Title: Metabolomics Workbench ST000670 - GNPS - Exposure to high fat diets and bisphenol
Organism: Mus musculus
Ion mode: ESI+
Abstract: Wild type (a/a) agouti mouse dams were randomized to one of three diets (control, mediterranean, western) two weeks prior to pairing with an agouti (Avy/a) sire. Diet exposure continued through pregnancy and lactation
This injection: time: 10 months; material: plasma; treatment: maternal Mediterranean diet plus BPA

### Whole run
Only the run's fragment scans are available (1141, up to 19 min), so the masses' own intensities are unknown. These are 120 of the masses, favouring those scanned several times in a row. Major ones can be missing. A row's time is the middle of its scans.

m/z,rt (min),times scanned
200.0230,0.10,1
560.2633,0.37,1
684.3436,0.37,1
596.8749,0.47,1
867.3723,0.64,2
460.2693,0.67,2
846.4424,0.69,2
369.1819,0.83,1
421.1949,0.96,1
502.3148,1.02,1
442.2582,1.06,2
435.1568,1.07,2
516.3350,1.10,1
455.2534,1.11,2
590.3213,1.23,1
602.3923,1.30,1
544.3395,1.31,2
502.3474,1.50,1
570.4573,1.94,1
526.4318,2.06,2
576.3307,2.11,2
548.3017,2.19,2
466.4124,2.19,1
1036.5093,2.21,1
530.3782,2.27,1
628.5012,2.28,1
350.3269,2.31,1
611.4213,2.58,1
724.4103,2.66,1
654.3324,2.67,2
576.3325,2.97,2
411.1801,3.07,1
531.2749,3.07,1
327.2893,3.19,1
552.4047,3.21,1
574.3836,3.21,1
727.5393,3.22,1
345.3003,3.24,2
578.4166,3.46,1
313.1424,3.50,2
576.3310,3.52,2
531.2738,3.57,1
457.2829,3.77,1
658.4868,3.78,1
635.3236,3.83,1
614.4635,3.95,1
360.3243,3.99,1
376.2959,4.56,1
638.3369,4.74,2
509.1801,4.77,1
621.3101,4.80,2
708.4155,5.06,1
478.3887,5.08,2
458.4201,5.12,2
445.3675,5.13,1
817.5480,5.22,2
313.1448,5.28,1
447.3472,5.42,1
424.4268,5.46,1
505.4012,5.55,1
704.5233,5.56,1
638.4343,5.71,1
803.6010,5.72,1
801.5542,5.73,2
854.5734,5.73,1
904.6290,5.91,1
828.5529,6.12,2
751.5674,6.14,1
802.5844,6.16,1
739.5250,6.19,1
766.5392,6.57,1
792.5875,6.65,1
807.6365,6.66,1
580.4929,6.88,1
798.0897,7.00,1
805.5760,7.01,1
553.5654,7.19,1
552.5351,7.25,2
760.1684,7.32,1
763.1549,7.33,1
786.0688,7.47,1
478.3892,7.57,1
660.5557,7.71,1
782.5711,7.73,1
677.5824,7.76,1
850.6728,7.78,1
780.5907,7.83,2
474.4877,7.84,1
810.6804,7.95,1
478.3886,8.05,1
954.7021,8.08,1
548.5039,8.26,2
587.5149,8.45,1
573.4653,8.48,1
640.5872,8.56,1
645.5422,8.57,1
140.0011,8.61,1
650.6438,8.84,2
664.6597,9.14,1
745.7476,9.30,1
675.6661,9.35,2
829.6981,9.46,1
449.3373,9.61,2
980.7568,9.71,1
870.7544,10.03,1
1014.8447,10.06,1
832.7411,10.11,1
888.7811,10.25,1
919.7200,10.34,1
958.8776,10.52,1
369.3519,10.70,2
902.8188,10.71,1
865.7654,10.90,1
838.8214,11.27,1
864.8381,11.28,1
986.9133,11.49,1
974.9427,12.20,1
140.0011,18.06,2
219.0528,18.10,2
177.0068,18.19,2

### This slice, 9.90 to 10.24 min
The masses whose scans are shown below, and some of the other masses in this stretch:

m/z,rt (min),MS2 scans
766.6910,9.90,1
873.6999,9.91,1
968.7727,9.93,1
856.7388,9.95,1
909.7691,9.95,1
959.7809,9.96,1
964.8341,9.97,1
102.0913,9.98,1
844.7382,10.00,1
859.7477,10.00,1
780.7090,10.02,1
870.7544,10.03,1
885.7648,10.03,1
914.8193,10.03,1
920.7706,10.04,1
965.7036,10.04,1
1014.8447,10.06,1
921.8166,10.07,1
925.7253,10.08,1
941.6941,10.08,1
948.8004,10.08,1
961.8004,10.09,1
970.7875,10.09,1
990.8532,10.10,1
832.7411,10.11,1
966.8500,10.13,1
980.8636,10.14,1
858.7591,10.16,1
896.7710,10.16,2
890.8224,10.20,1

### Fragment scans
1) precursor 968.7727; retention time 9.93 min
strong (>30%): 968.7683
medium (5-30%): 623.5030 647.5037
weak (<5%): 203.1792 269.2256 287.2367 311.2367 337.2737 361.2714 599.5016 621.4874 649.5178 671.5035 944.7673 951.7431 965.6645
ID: Ion formula C63H102NO6+; adduct and structure open. Likely class: Glycerolipids.
Peak formulas, by exact mass: m/z 968.7683 precursor | m/z 951.7431 C63H99O6+ | m/z 671.5035 C45H67O4+ | m/z 649.5178 C43H69O4+ | m/z 647.5037 C43H67O4+ | m/z 623.5030 C41H67O4+ | m/z 621.4874 C41H65O4+ | m/z 599.5016 C39H67O4+ | m/z 361.2714 C23H37O3+ | m/z 337.2737 C21H37O3+ | m/z 287.2367 C20H31O+ | m/z 269.2256 C20H29+ | m/z 203.1792 C15H23+

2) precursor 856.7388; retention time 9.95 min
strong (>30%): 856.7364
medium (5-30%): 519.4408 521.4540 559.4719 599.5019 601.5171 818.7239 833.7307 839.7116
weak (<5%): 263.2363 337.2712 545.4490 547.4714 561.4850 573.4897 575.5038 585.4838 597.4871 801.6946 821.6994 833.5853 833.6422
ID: Ion formula C54H98NO6+; adduct and structure open. Likely class: Glycerolipids.
Peak formulas, by exact mass: m/z 856.7364 precursor | m/z 839.7116 C54H95O6+ | m/z 821.6994 C54H93O5+ | m/z 818.7239 C51H96NO6+ | m/z 801.6946 C51H93O6+ | m/z 601.5171 C39H69O4+ | m/z 599.5019 C39H67O4+ | m/z 597.4871 C39H65O4+ | m/z 575.5038 C37H67O4+ | m/z 573.4897 C37H65O4+ | m/z 561.4850 C36H65O4+ | m/z 559.4719 C36H63O4+ | m/z 547.4714 C35H63O4+ | m/z 521.4540 C33H61O4+ | m/z 519.4408 C33H59O4+

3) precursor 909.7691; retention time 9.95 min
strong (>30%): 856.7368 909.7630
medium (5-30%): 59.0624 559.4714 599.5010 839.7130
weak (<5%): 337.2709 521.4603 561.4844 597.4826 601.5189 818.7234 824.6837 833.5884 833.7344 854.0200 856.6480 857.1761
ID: Best ion formula, uncertain: C57H101N2O6+. This ion alone may not settle the call.
Peak formulas, by exact mass: m/z 909.7630 precursor | m/z 856.7368 C54H98NO6+ | m/z 839.7130 C54H95O6+ | m/z 818.7234 C51H96NO6+ | m/z 597.4826 C34H65N2O6+

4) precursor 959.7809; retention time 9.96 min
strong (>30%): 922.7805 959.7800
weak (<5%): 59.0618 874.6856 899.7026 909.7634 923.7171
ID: Ion formula C61H103N2O6+; adduct and structure open. This ion alone may not settle the call.

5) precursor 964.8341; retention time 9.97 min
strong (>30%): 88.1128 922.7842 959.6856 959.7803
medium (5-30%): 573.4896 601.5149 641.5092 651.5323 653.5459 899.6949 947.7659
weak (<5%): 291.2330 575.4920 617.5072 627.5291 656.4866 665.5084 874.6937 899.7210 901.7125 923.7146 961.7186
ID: Best ion formula, uncertain: C62H110NO6+.

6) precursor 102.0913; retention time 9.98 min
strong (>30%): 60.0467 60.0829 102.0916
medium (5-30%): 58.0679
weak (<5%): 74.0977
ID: Best ion formula, uncertain: C5H12NO+.

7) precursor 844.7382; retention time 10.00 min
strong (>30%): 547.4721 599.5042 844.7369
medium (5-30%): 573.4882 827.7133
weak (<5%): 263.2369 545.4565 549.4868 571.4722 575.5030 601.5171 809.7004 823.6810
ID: [M+NH4]+ of TG 50:4, C53H94O6 (rule-based lipid annotation).
Peak formulas, by exact mass: m/z 844.7369 precursor | m/z 827.7133 C53H95O6+ | m/z 601.5171 C39H69O4+ | m/z 599.5042 C39H67O4+ | m/z 575.5030 C37H67O4+ | m/z 573.4882 C37H65O4+ | m/z 547.4721 C35H63O4+ | m/z 545.4565 C35H61O4+

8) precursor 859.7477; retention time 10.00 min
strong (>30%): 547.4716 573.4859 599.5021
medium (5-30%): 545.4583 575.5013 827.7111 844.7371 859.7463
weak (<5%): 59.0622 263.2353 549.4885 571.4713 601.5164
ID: Best ion formula, uncertain: C53H99N2O6+. This ion alone may not settle the call.
Peak formulas, by exact mass: m/z 859.7463 precursor | m/z 545.4583 C35H61O4+

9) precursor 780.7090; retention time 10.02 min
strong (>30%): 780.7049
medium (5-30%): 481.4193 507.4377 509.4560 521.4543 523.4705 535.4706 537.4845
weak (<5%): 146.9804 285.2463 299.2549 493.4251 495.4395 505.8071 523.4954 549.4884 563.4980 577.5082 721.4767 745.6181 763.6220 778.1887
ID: [M+NH4]+ of TG 45:1, C48H90O6 (rule-based lipid annotation).
Peak formulas, by exact mass: m/z 780.7049 precursor | m/z 549.4884 C35H65O4+ | m/z 537.4845 C34H65O4+ | m/z 535.4706 C34H63O4+ | m/z 523.4705 C33H63O4+ | m/z 521.4543 C33H61O4+ | m/z 509.4560 C32H61O4+ | m/z 507.4377 C32H59O4+ | m/z 495.4395 C31H59O4+ | m/z 493.4251 C31H57O4+

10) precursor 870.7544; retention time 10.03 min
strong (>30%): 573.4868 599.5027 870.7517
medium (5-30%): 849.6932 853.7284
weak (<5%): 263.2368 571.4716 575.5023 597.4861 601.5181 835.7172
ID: triacylglycerol; TG 52:5; C55H96O6; [M+NH4]+.
Peak formulas, by exact mass: m/z 870.7517 precursor | m/z 853.7284 C55H97O6+ | m/z 601.5181 C39H69O4+ | m/z 599.5027 C39H67O4+ | m/z 575.5023 C37H67O4+ | m/z 573.4868 C37H65O4+ | m/z 571.4716 C37H63O4+

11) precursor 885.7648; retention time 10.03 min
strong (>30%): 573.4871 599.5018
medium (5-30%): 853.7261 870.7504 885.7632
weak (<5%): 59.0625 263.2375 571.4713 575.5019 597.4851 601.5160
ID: Best ion formula, uncertain: C55H101N2O6+. This ion alone may not settle the call.

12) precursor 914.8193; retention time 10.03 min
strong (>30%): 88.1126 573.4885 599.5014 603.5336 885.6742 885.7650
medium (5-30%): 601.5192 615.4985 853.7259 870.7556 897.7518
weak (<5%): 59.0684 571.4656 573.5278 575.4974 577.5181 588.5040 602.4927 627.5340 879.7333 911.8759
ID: Ion formula C58H108NO6+; adduct and structure open. Likely class: Glycerolipids.
Peak formulas, by exact mass: m/z 870.7556 C55H100NO6+ | m/z 615.4985 C39H67O5+ | m/z 603.5336 C39H71O4+ | m/z 601.5192 C39H69O4+ | m/z 599.5014 C39H67O4+ | m/z 573.4885 C37H65O4+

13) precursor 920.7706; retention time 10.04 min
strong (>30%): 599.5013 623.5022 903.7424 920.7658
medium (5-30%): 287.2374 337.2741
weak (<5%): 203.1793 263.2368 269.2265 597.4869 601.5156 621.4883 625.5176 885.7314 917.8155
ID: Level 3: TG 56:8 | C59H98O6 | [M+NH4]+. Sum composition; the individual chains are not resolved.
Peak formulas, by exact mass: m/z 920.7658 precursor | m/z 903.7424 C59H99O6+ | m/z 885.7314 C59H97O5+ | m/z 623.5022 C41H67O4+ | m/z 601.5156 C39H69O4+ | m/z 599.5013 C39H67O4+ | m/z 337.2741 C21H37O3+ | m/z 287.2374 C20H31O+ | m/z 269.2265 C20H29+ | m/z 203.1793 C15H23+

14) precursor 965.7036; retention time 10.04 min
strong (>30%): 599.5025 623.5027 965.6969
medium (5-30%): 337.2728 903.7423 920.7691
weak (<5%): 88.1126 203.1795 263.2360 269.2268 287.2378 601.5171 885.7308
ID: Best ion formula, uncertain: C61H98KO6+.
Peak formulas, by exact mass: m/z 965.6969 precursor | m/z 599.5025 C39H67O4+ | m/z 337.2728 C21H37O3+ | m/z 287.2378 C20H31O+

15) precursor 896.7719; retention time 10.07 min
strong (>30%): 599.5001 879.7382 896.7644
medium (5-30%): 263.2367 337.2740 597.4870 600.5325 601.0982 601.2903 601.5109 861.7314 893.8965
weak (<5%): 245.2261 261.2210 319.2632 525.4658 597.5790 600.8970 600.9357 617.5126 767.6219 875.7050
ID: Lipid: TG 54:6 (C57H98O6, [M+NH4]+).
Peak formulas, by exact mass: m/z 896.7644 precursor | m/z 879.7382 C57H99O6+ | m/z 861.7314 C57H97O5+ | m/z 600.5325 C39H70NO3+ | m/z 599.5001 C39H67O4+ | m/z 597.4870 C39H65O4+ | m/z 337.2740 C21H37O3+ | m/z 263.2367 C18H31O+

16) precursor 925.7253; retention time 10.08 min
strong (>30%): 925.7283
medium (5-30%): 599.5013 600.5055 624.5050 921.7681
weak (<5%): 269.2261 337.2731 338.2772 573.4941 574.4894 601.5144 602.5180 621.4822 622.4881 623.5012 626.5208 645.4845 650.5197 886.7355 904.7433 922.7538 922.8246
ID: Elutes with scan 13, and together they fit one molecule, C59H98O6, as [M+NH4]+ there and [M+Na]+ here. The ion is then C59H98NaO6+.
Peak formulas, by exact mass: m/z 925.7283 precursor | m/z 624.5050 C39H69NaO4+• | m/z 621.4822 C39H66NaO4+ | m/z 601.5144 C37H70NaO4+

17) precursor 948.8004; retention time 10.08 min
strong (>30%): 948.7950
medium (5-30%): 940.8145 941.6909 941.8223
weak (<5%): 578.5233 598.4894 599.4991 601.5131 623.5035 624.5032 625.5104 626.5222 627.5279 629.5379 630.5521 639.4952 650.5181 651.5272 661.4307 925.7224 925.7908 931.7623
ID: Ion formula C61H106NO6+; adduct and structure open.

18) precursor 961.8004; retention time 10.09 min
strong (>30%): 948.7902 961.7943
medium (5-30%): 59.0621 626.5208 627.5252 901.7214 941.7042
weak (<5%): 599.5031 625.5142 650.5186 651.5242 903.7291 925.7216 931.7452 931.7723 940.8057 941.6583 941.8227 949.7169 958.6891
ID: Best ion formula, uncertain: C61H105N2O6+. This ion alone may not settle the call.
Peak formulas, by exact mass: m/z 961.7943 precursor | m/z 948.7902 C60H104N2O6+• | m/z 901.7214 C59H97O6+ | m/z 627.5252 C43H67N2O+

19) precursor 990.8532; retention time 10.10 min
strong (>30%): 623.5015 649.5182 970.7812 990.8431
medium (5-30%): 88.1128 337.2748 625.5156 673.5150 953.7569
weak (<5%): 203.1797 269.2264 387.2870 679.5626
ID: Best ion formula, uncertain: C64H112NO6+.
Peak formulas, by exact mass: m/z 990.8431 precursor | m/z 649.5182 C43H69O4+ | m/z 625.5156 C41H69O4+ | m/z 623.5015 C41H67O4+ | m/z 337.2748 C21H37O3+

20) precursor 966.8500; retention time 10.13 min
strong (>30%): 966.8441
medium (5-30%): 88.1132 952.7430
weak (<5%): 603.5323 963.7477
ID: Best ion formula, uncertain: C62H112NO6+. A better scan would help confirm this.

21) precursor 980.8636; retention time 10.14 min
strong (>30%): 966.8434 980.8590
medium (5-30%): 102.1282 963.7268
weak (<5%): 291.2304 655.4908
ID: Best ion formula, uncertain: C63H114NO6+. A better scan would help confirm this.
Peak formulas, by exact mass: m/z 980.8590 precursor | m/z 966.8434 C62H112NO6+

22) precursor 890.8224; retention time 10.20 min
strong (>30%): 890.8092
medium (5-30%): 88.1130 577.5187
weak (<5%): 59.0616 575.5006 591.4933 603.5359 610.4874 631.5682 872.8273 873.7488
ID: Ion formula C56H108NO6+; adduct and structure open. Likely class: Glycerolipids.
Peak formulas, by exact mass: m/z 890.8092 precursor | m/z 631.5682 C41H75O4+ | m/z 603.5359 C39H71O4+ | m/z 577.5187 C37H69O4+ | m/z 575.5006 C37H67O4+

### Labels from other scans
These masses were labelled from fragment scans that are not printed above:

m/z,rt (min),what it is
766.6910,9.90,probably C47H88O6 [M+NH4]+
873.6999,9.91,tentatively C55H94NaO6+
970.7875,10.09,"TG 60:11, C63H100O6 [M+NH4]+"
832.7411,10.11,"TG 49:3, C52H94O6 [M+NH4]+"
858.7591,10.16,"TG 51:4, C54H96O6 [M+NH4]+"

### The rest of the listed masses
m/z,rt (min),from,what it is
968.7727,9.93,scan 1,C63H102NO6+
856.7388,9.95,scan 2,C54H98NO6+
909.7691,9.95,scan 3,tentatively C57H101N2O6+
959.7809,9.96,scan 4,probably C61H103N2O6+
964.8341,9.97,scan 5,tentatively C62H110NO6+
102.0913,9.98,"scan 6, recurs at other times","tentatively C5H12NO+ (perhaps background, or a peak's tail)"
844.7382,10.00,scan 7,"TG 50:4, C53H94O6 [M+NH4]+"
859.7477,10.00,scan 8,tentatively C53H99N2O6+
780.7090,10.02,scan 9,"TG 45:1, C48H90O6 [M+NH4]+"
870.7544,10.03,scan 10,"TG 52:5, C55H96O6 [M+NH4]+"
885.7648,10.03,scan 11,tentatively C55H101N2O6+
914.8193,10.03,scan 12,C58H108NO6+
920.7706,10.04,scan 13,"TG 56:8, C59H98O6 [M+NH4]+"
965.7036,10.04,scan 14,tentatively C61H98KO6+
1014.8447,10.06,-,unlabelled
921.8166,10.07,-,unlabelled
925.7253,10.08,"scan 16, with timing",probably [M+Na]+ of the molecule that gives 920.7706 (TG 56:8)
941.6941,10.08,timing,probably [M+K]+ of the molecule that gives 920.7706 (TG 56:8)
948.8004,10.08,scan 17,probably C61H106NO6+
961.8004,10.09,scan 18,tentatively C61H105N2O6+
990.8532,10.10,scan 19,tentatively C64H112NO6+
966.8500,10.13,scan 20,tentatively C62H112NO6+
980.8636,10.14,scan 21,tentatively C63H114NO6+
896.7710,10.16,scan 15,"TG 54:6, C57H98O6 [M+NH4]+"
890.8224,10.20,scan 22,C56H108NO6+

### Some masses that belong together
- At 10.04 min, 3 masses probably come from one molecule, TG 56:8 (C59H98O6): 920.7706 [M+NH4]+, 925.7253 [M+Na]+ and 941.6941 [M+K]+.